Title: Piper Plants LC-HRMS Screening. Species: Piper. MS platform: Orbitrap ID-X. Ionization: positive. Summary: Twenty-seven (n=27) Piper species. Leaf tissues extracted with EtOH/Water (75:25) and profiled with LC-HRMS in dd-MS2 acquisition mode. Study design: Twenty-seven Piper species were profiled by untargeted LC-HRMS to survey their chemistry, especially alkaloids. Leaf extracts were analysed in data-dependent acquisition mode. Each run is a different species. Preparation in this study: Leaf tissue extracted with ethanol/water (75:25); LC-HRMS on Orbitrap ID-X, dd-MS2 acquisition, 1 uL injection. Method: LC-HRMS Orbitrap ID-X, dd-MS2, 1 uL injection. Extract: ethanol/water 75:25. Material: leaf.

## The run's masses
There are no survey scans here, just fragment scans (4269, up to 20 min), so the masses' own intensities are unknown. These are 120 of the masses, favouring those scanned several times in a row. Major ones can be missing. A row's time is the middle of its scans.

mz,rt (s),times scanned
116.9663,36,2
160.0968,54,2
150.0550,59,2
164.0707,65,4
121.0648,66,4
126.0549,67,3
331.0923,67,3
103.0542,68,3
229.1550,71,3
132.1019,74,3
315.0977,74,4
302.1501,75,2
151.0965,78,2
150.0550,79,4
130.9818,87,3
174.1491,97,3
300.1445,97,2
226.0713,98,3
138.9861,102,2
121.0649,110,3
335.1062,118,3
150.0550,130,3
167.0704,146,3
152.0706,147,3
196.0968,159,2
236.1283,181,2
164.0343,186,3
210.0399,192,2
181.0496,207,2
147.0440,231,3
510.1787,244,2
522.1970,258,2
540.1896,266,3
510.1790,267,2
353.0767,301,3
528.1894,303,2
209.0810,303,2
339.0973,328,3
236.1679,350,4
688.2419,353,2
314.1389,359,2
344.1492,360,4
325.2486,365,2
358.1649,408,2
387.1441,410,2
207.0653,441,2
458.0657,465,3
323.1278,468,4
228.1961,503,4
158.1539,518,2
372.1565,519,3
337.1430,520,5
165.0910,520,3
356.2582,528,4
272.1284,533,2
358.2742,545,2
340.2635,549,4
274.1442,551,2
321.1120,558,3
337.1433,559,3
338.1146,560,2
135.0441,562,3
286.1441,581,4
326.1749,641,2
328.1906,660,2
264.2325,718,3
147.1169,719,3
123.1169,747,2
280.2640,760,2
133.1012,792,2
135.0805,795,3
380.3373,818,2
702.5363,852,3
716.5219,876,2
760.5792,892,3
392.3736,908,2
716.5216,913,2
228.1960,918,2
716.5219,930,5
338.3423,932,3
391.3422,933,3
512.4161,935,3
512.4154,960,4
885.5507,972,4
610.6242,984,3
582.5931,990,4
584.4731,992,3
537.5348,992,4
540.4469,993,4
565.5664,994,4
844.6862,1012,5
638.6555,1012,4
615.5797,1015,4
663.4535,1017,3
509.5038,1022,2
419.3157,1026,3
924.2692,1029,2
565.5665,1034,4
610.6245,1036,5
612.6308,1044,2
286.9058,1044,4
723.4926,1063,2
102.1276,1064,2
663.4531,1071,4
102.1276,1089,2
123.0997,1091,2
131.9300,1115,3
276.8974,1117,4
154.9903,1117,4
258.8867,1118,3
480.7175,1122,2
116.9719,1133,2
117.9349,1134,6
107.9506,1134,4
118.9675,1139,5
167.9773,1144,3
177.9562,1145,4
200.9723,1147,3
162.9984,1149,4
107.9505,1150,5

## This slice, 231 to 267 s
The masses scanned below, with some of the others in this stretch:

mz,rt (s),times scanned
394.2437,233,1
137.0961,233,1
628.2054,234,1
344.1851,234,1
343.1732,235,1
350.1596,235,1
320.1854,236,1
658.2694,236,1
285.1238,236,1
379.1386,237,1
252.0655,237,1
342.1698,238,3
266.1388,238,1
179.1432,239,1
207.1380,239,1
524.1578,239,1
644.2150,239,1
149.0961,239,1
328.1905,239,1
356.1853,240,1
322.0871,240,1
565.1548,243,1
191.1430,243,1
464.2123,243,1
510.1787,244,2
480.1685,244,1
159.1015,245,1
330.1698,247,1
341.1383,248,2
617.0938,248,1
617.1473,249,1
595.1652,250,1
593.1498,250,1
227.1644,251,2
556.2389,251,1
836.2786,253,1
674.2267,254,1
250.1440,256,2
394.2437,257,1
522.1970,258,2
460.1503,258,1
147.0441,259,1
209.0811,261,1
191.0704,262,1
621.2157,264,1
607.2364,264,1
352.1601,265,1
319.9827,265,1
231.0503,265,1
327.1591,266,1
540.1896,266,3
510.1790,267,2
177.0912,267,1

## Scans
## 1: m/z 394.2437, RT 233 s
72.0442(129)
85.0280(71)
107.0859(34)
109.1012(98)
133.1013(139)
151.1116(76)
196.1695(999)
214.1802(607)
C18H36NO8+; most likely C18H35NO8 as [M+H]+. No structure assigned. Likely class: Fatty Acyls.
Assigned peaks: m/z 214.1802 C12H24NO2+ loss of C6H12O6; m/z 196.1695 C12H22NO+ loss of C6H14O7; m/z 151.1116 C10H15O+; m/z 133.1013 C10H13+; m/z 109.1012 C8H13+; m/z 85.0280 C4H5O2+; m/z 72.0442 C3H6NO+

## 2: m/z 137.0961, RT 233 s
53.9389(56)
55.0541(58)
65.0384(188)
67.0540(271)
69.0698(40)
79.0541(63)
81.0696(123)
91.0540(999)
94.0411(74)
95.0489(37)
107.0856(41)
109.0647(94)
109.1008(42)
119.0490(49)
C9H13O+; most likely C9H12O as [M+H]+. No structure assigned.
Assigned peaks: m/z 109.1008 C8H13+ loss of CO; m/z 109.0647 C7H9O+ loss of C2H4; m/z 107.0856 C8H11+ loss of CH2O; m/z 91.0540 C7H7+ loss of C2H6O; m/z 81.0696 C6H9+ loss of C3H4O; m/z 79.0541 C6H7+ loss of C3H6O; m/z 67.0540 C5H7+ loss of C4H6O; m/z 65.0384 C5H5+ loss of C4H8O; m/z 55.0541 C4H7+ loss of C5H6O
Possible structures for C9H12O [M+H]+ (probability): 1-Phenyl-1-propanol, CCC(O)c1ccccc1: 0.10; (Ethoxymethyl)benzene, CCOCc1ccccc1: 0.06; none of these: 0.84

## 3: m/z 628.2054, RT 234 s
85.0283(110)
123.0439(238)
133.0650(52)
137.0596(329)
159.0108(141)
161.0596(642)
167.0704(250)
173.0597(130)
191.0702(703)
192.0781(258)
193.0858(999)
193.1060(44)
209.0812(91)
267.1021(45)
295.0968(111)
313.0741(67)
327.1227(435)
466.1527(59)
By mass alone: 167.0704 C9H11O3+, 137.0596 C8H9O2+, 123.0439 C7H7O2+, 85.0283 C4H5O2+. No confident formula. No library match.

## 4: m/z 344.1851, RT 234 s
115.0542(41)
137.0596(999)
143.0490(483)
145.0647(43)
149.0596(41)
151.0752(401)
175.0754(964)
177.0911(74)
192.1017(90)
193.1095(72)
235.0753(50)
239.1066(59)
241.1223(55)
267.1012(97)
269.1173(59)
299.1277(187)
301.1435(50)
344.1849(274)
C20H26NO4+; most likely C20H26NO4 as [M]+. No structure assigned. Likely class: Isoquinolines and derivatives.
Assigned peaks: m/z 344.1849 C20H26NO4+ (precursor); m/z 301.1435 C18H21O4+ loss of C2H5N; m/z 299.1277 C18H19O4+ loss of C2H7N; m/z 269.1173 C17H17O3+ loss of C3H9NO; m/z 267.1012 C17H15O3+; m/z 241.1223 C16H17O2+ loss of C4H9NO2; m/z 239.1066 C16H15O2+ loss of C4H11NO2; m/z 192.1017 C11H14NO2+ loss of C9H12O2; m/z 177.0911 C11H13O2+ loss of C9H13NO2; m/z 175.0754 C11H11O2+ loss of C9H15NO2; m/z 151.0752 C9H11O2+ loss of C11H15NO2; m/z 149.0596 C9H9O2+ loss of C11H17NO2; m/z 145.0647 C10H9O+ loss of C10H17NO3; m/z 143.0490 C10H7O+; m/z 137.0596 C8H9O2+; m/z 115.0542 C9H7+
Possible structures for C20H26NO4 [M]+ (probability): COc1cc(CC2c3cc(O)c(OC)cc3CC[N+]2(C)C)ccc1O: 0.06; Tembetarine, COc1ccc(CC2c3cc(O)c(OC)cc3CC[N+]2(C)C)cc1O: 0.05; COc1ccc(CC2c3cc(OC)c(O)cc3CC[N+]2(C)C)cc1O: 0.04; none of these: 0.85

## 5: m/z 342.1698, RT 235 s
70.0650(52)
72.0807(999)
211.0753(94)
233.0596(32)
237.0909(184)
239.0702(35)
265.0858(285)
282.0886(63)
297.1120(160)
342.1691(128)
Ion formula C20H24NO4+; adduct and structure open.
Assigned peaks: m/z 342.1691 C20H24NO4+ (precursor); m/z 297.1120 C18H17O4+ loss of C2H7N; m/z 265.0858 C17H13O3+; m/z 237.0909 C16H13O2+ loss of C4H11NO2; m/z 211.0753 C14H11O2+ loss of C6H13NO2; m/z 72.0807 C4H10N+; m/z 70.0650 C4H8N+

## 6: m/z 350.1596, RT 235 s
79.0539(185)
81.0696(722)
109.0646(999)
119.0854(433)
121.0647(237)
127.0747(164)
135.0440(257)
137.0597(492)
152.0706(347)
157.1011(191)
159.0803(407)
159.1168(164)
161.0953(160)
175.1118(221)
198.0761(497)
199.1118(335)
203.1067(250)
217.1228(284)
Ion formula C18H24NO6+; adduct and structure open.
Assigned peaks: m/z 217.1228 C14H17O2+ loss of C4H7NO4; m/z 203.1067 C13H15O2+ loss of C5H9NO4; m/z 199.1118 C14H15O+ loss of C4H9NO5; m/z 198.0761 C9H12NO4+ loss of C9H12O2; m/z 175.1118 C12H15O+ loss of C6H9NO5; m/z 161.0953 C11H13O+ loss of C7H11NO5; m/z 159.1168 C12H15+ loss of C6H9NO6; m/z 159.0803 C11H11O+ loss of C7H13NO5; m/z 157.1011 C12H13+ loss of C6H11NO6; m/z 152.0706 C8H10NO2+ loss of C10H14O4; m/z 137.0597 C8H9O2+; m/z 135.0440 C8H7O2+; m/z 127.0747 C7H11O2+; m/z 121.0647 C8H9O+; m/z 119.0854 C9H11+; m/z 109.0646 C7H9O+; m/z 81.0696 C6H9+; m/z 79.0539 C6H7+

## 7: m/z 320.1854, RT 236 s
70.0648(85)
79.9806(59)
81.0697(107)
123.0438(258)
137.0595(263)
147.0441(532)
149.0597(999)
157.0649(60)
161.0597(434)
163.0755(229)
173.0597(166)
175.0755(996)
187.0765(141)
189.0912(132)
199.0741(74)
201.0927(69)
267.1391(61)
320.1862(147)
Tentative composition C18H26NO4+.
Assigned peaks: m/z 320.1862 C18H26NO4+ (precursor); m/z 189.0912 C12H13O2+ loss of C6H13NO2; m/z 175.0755 C11H11O2+ loss of C7H15NO2; m/z 173.0597 C11H9O2+ loss of C7H17NO2; m/z 163.0755 C10H11O2+ loss of C8H15NO2; m/z 161.0597 C10H9O2+ loss of C8H17NO2; m/z 157.0649 C11H9O+ loss of C7H17NO3; m/z 149.0597 C9H9O2+ loss of C9H17NO2; m/z 147.0441 C9H7O2+ loss of C9H19NO2; m/z 137.0595 C8H9O2+ loss of C10H17NO2; m/z 123.0438 C7H7O2+ loss of C11H19NO2; m/z 81.0697 C6H9+; m/z 70.0648 C4H8N+

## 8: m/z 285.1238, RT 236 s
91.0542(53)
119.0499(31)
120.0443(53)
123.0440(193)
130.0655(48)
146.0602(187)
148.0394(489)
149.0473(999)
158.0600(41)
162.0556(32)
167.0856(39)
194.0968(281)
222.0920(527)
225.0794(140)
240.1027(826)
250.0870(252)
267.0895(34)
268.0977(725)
Tentative composition C16H17N2O3+.

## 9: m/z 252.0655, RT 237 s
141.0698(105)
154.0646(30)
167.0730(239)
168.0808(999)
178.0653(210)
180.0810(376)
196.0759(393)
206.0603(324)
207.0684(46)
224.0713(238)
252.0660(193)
C15H10NO3+; most likely C15H9NO3 as [M+H]+. No structure assigned.
Assigned peaks: m/z 252.0660 C15H10NO3+ (precursor); m/z 206.0603 C14H8NO+ loss of CH2O2; m/z 196.0759 C13H10NO+ loss of C2O2; m/z 180.0810 C13H10N+ loss of C2O3; m/z 178.0653 C13H8N+ loss of C2H2O3; m/z 168.0808 C12H10N+ loss of C3O3; m/z 167.0730 C12H9N+•

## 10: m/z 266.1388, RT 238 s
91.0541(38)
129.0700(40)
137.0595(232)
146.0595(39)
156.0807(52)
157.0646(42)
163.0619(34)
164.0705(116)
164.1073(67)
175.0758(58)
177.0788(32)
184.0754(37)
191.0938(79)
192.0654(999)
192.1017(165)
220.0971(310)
Ion formula C14H20NO4+; adduct and structure open.
Assigned peaks: m/z 220.0971 C12H14NO3+ loss of C2H6O; m/z 192.1017 C11H14NO2+ loss of C3H6O2; m/z 192.0654 C10H10NO3+ loss of C4H10O; m/z 175.0758 C11H11O2+ loss of C3H9NO2; m/z 164.1073 C10H14NO+ loss of C4H6O3; m/z 164.0705 C9H10NO2+ loss of C5H10O2; m/z 157.0646 C11H9O+; m/z 156.0807 C11H10N+; m/z 137.0595 C8H9O2+ loss of C6H11NO2

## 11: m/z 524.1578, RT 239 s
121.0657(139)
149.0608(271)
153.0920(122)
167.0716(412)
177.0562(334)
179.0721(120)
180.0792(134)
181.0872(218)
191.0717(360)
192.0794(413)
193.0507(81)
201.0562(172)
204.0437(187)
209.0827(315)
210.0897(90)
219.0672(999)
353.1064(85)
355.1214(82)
C24H30NO10S+; most likely C24H29NO10S as [M+H]+. No structure assigned.
Assigned peaks: m/z 355.1214 C17H23O6S+ loss of C7H7NO4; m/z 209.0827 C14H11NO+•; m/z 191.0717 C14H9N+•; m/z 179.0721 C13H9N+•; m/z 177.0562 C13H7N+•
Possible structures for C24H29NO10S [M+H]+ (probability): COc1cc(C2Oc3cc(C(CC=O)SCC(N)C(=O)O)cc(OC)c3OC2CO)cc(OC)c1O (in silico): 0.09; COc1cc(C=CC(=O)O)ccc1OC(CO)C(SCC(N)C(=O)O)c1cc(OC)c(O)c(OC)c1 (in silico): 0.03; none of these: 0.88

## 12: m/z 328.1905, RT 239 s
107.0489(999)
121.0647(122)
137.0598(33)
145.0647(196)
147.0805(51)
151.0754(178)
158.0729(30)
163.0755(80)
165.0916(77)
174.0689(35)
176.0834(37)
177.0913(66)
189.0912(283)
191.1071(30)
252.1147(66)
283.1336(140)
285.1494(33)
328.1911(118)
Level 3: related to the [M+H]+ ion of Armepavine, COc1cc2c(cc1OC)C(Cc1ccc(O)cc1)N(C)CC2, with +CH2 (+14.0157 Da). 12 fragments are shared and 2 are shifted. Likely C20H25NO3, observed as [M+H]+. Probably one more CH2 (methylated form or homolog); the site is not known. The formula is firmer than the structure.
Assigned peaks: m/z 328.1911 C20H26NO3+ (precursor); m/z 191.1071 C12H15O2+ loss of C8H11NO; m/z 189.0912 C12H13O2+ loss of C8H13NO; m/z 177.0913 C11H13O2+ loss of C9H13NO; m/z 165.0916 C10H13O2+ loss of C10H13NO; m/z 163.0755 C10H11O2+ loss of C10H15NO; m/z 151.0754 C9H11O2+ loss of C11H15NO; m/z 147.0805 C10H11O+ loss of C10H15NO2; m/z 145.0647 C10H9O+ loss of C10H17NO2; m/z 121.0647 C8H9O+; m/z 107.0489 C7H7O+

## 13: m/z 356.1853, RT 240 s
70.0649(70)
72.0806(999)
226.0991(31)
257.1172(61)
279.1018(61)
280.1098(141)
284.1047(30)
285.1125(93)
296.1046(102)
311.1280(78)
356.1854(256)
Ion formula C21H26NO4+; adduct and structure open.
Assigned peaks: m/z 356.1854 C21H26NO4+ (precursor); m/z 311.1280 C19H19O4+ loss of C2H7N; m/z 296.1046 C18H16O4+•; m/z 285.1125 C17H17O4+ loss of C4H9N; m/z 280.1098 C18H16O3+•; m/z 279.1018 C18H15O3+; m/z 257.1172 C16H17O3+ loss of C5H9NO; m/z 72.0806 C4H10N+; m/z 70.0649 C4H8N+

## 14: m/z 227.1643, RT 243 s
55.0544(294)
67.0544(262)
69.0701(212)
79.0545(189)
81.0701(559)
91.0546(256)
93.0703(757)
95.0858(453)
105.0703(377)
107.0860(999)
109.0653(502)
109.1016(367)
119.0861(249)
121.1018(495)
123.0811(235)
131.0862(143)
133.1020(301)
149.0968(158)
C13H23O3+; most likely C13H22O3 as [M+H]+. No structure assigned.
Assigned peaks: m/z 149.0968 C10H13O+; m/z 131.0862 C10H11+; m/z 123.0811 C8H11O+ loss of C5H12O2; m/z 121.1018 C9H13+ loss of C4H10O3; m/z 119.0861 C9H11+; m/z 109.1016 C8H13+ loss of C5H10O3; m/z 109.0653 C7H9O+ loss of C6H14O2; m/z 107.0860 C8H11+ loss of C5H12O3; m/z 105.0703 C8H9+; m/z 95.0858 C7H11+ loss of C6H12O3; m/z 93.0703 C7H9+ loss of C6H14O3; m/z 91.0546 C7H7+; m/z 81.0701 C6H9+ loss of C7H14O3; m/z 79.0545 C6H7+ loss of C7H16O3; m/z 69.0701 C5H9+ loss of C8H14O3; m/z 67.0544 C5H7+ loss of C8H16O3; m/z 55.0544 C4H7+ loss of C9H16O3

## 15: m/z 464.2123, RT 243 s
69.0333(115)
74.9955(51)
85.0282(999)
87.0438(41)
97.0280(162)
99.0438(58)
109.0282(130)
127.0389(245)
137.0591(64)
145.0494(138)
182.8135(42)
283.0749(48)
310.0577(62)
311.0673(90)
C20H34NO11+; most likely C20H30O11 as [M+NH4]+. No structure assigned. Likely class: Organooxygen compounds.
Assigned peaks: m/z 145.0494 C6H9O4+; m/z 137.0591 C8H9O2+; m/z 127.0389 C6H7O3+; m/z 109.0282 C6H5O2+; m/z 99.0438 C5H7O2+; m/z 97.0280 C5H5O2+; m/z 87.0438 C4H7O2+; m/z 85.0282 C4H5O2+; m/z 69.0333 C4H5O+
Possible structures for C20H30O11 [M+NH4]+ (probability): OCC1OC(OCC2OC(OCCc3ccccc3)C(O)C(O)C2O)C(O)C(O)C1O: 0.13; Phenethyl sophoroside, OCC1OC(OC2C(OCCc3ccccc3)OC(CO)C(O)C2O)C(O)C(O)C1O: 0.07; none of these: 0.80

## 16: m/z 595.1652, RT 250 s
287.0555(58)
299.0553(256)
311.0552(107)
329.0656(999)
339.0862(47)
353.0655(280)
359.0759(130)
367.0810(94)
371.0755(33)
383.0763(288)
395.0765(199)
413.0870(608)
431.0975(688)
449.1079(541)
Ion formula C27H31O15+; adduct and structure open.
Assigned peaks: m/z 449.1079 C21H21O11+ loss of C6H10O4; m/z 431.0975 C21H19O10+ loss of C6H12O5; m/z 413.0870 C21H17O9+ loss of C6H14O6; m/z 383.0763 C20H15O8+; m/z 367.0810 C20H15O7+; m/z 359.0759 C18H15O8+; m/z 353.0655 C19H13O7+; m/z 339.0862 C19H15O6+; m/z 329.0656 C17H13O7+; m/z 311.0552 C17H11O6+; m/z 299.0553 C16H11O6+; m/z 287.0555 C15H11O6+

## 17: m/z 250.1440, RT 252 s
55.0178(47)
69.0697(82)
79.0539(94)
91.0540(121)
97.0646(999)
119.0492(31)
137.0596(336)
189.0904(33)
Ion formula C14H20NO3+; adduct and structure open.
Assigned peaks: m/z 137.0596 C8H9O2+ loss of C6H11NO; m/z 97.0646 C6H9O+ loss of C8H11NO2; m/z 91.0540 C7H7+ loss of C7H13NO3; m/z 79.0539 C6H7+ loss of C8H13NO3; m/z 69.0697 C5H9+ loss of C9H11NO3; m/z 55.0178 C3H3O+ loss of C11H17NO2

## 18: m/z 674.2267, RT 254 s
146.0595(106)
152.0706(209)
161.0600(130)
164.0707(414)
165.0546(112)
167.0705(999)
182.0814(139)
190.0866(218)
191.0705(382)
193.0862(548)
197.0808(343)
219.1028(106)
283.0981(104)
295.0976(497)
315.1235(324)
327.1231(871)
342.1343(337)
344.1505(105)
By mass alone: 167.0705 C9H11O3+, 152.0706 C8H10NO2+. No confident formula. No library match.

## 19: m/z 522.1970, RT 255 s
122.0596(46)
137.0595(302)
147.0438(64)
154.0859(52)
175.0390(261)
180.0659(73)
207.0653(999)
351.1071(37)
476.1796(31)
Ion formula C25H32NO11+; adduct and structure open.
Assigned peaks: m/z 207.0653 C11H11O4+; m/z 180.0659 C9H10NO3+; m/z 175.0390 C10H7O3+; m/z 154.0859 C8H12NO2+; m/z 147.0438 C9H7O2+; m/z 137.0595 C8H9O2+; m/z 122.0596 C7H8NO+

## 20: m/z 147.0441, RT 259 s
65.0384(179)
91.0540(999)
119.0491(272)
Ion formula C9H7O2+; adduct and structure open.
Assigned peaks: m/z 119.0491 C8H7O+ loss of CO; m/z 91.0540 C7H7+ loss of C2O2; m/z 65.0384 C5H5+ loss of C4H2O2

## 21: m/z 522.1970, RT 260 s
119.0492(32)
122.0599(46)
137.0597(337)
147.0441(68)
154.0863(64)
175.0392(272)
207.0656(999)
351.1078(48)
Ion formula C25H32NO11+; adduct and structure open.
Assigned peaks: m/z 351.1078 C17H19O8+ loss of C8H13NO3; m/z 207.0656 C11H11O4+; m/z 175.0392 C10H7O3+; m/z 154.0863 C8H12NO2+; m/z 147.0441 C9H7O2+; m/z 137.0597 C8H9O2+; m/z 122.0599 C7H8NO+

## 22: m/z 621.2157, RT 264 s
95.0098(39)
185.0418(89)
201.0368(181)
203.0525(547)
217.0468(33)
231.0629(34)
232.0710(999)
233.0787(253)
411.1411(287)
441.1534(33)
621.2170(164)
C28H38NaO14+; most likely C28H38O14 as [M+Na]+. No structure assigned.
Assigned peaks: m/z 621.2170 C28H38NaO14+ (precursor); m/z 411.1411 C21H24NaO7+; m/z 233.0787 C11H14NaO4+; m/z 232.0710 C11H13NaO4+•; m/z 203.0525 C6H12NaO6+; m/z 201.0368 C6H10NaO6+; m/z 185.0418 C6H10NaO5+
Possible structures for C28H38O14 [M+Na]+ (probability): COc1cc(C(OC2OC(CO)C(O)C(O)C2O)C(CO)Oc2c(OC)cc(C=CCO)cc2OC)cc(OC)c1O: 0.49; COc1cc(C(O)C(COC2OC(CO)C(O)C(O)C2O)Oc2c(OC)cc(CC=CO)cc2OC)cc(OC)c1O: 0.10; COc1cc(C(O)C(COC2C(O)OC(CO)C(O)C2O)Oc2c(OC)cc(C=CCO)cc2OC)cc(OC)c1O: 0.04; none of these: 0.37

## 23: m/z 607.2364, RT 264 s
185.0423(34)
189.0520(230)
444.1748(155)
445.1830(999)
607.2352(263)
C28H40NaO13+; most likely C28H40O13 as [M+Na]+. No structure assigned. Likely class: Lignan glycosides.
Assigned peaks: m/z 607.2352 C28H40NaO13+ (precursor); m/z 445.1830 C22H30NaO8+ loss of C6H10O5; m/z 444.1748 C22H29NaO8+•; m/z 189.0520 C9H10NaO3+
Possible structures for C28H40O13 [M+Na]+ (probability): COc1cc(CC(CO)C(CO)Cc2cc(OC)c(OC3OC(CO)C(O)C(O)C3O)c(OC)c2)cc(OC)c1O: 0.45; COCC(Cc1cc(OC)c(O)c(OC)c1)C(COC1OC(CO)C(O)C(O)C1O)Cc1cc(O)c(O)c(OC)c1: 0.04; COc1cc(CC(CO)C(COC2OC(CO)C(O)C(O)C2O)Cc2cc(OC)c(O)c(OC)c2)cc(OC)c1O: 0.03; none of these: 0.48

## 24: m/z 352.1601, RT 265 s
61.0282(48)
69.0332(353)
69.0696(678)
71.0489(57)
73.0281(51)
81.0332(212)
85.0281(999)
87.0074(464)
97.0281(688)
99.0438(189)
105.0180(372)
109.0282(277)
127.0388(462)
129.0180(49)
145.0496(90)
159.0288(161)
C14H26NO9+; most likely C14H22O9 as [M+NH4]+. No structure assigned.
Assigned peaks: m/z 159.0288 C6H7O5+ loss of C8H19NO4; m/z 145.0496 C6H9O4+; m/z 129.0180 C5H5O4+; m/z 127.0388 C6H7O3+; m/z 109.0282 C6H5O2+; m/z 105.0180 C3H5O4+; m/z 99.0438 C5H7O2+; m/z 97.0281 C5H5O2+; m/z 87.0074 C3H3O3+; m/z 85.0281 C4H5O2+; m/z 81.0332 C5H5O+; m/z 73.0281 C3H5O2+; m/z 71.0489 C4H7O+; m/z 69.0696 C5H9+; m/z 69.0332 C4H5O+; m/z 61.0282 C2H5O2+
Possible structures for C14H22O9 [M+NH4]+ (probability): CC(C)=CCOC1OC(COC(=O)CC(=O)O)C(O)C(O)C1O (in silico): 0.10; C=CC(C)(C)OC1OC(COC(=O)CC(=O)O)C(O)C(O)C1O (in silico): 0.04; none of these: 0.86

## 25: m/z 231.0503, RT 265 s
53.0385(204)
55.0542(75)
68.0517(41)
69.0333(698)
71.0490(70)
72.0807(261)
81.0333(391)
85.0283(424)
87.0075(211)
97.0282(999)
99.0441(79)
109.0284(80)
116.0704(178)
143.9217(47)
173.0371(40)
Ion formula C9H11O7+; adduct and structure open.
Assigned peaks: m/z 109.0284 C6H5O2+ loss of C3H6O5; m/z 99.0441 C5H7O2+ loss of C4H4O5; m/z 97.0282 C5H5O2+ loss of C4H6O5; m/z 87.0075 C3H3O3+ loss of C6H8O4; m/z 85.0283 C4H5O2+ loss of C5H6O5; m/z 81.0333 C5H5O+ loss of C4H6O6; m/z 71.0490 C4H7O+ loss of C5H4O6; m/z 69.0333 C4H5O+ loss of C5H6O6; m/z 55.0542 C4H7+ loss of C5H4O7; m/z 53.0385 C4H5+ loss of C5H6O7
Possible structures (probability): O=C(O)CC(=O)OCC1OC(O)C(O)C(O)C1O as [M+H-2H2O]+: 0.25; O=C1CC(=O)OC2C(O)C(O)OC(CO1)C2O as [M+H-H2O]+: 0.05; none of these: 0.70

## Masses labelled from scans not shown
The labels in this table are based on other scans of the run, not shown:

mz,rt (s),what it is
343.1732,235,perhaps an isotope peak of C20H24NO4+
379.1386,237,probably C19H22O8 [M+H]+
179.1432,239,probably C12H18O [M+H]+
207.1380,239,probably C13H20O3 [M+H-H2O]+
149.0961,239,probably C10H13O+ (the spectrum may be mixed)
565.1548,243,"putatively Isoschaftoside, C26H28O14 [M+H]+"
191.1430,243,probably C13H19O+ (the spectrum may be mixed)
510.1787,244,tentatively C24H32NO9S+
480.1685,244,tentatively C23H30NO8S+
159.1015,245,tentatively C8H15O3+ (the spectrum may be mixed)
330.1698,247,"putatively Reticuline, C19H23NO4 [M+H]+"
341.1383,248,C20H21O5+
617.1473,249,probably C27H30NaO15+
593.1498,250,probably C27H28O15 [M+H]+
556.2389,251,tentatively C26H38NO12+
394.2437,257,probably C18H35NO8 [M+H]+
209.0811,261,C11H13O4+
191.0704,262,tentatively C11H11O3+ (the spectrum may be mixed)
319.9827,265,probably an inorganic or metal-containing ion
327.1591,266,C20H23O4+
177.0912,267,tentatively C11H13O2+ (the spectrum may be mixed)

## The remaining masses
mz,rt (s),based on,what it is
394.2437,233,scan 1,probably C18H35NO8 [M+H]+
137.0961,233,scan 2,probably C9H12O [M+H]+
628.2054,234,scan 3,not assigned
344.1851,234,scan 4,probably C20H26NO4 [M]+
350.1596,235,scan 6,C18H24NO6+
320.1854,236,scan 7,tentatively C18H26NO4+
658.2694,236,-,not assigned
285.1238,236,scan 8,tentatively C16H17N2O3+
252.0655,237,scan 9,probably C15H9NO3 [M+H]+
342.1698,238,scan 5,C20H24NO4+
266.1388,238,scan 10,C14H20NO4+
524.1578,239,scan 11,probably C24H29NO10S [M+H]+
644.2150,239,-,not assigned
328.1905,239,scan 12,probably C20H25NO3 [M+H]+
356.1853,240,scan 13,C21H26NO4+
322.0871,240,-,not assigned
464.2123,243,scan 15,probably C20H30O11 [M+NH4]+
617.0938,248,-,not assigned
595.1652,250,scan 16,C27H31O15+
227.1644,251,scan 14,probably C13H22O3 [M+H]+
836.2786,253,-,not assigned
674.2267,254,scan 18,not assigned
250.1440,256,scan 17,C14H20NO3+
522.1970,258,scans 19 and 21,C25H32NO11+
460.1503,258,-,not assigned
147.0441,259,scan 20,C9H7O2+
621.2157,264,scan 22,probably C28H38O14 [M+Na]+
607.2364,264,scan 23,probably C28H40O13 [M+Na]+
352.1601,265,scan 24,probably C14H22O9 [M+NH4]+
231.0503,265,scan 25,C9H11O7+
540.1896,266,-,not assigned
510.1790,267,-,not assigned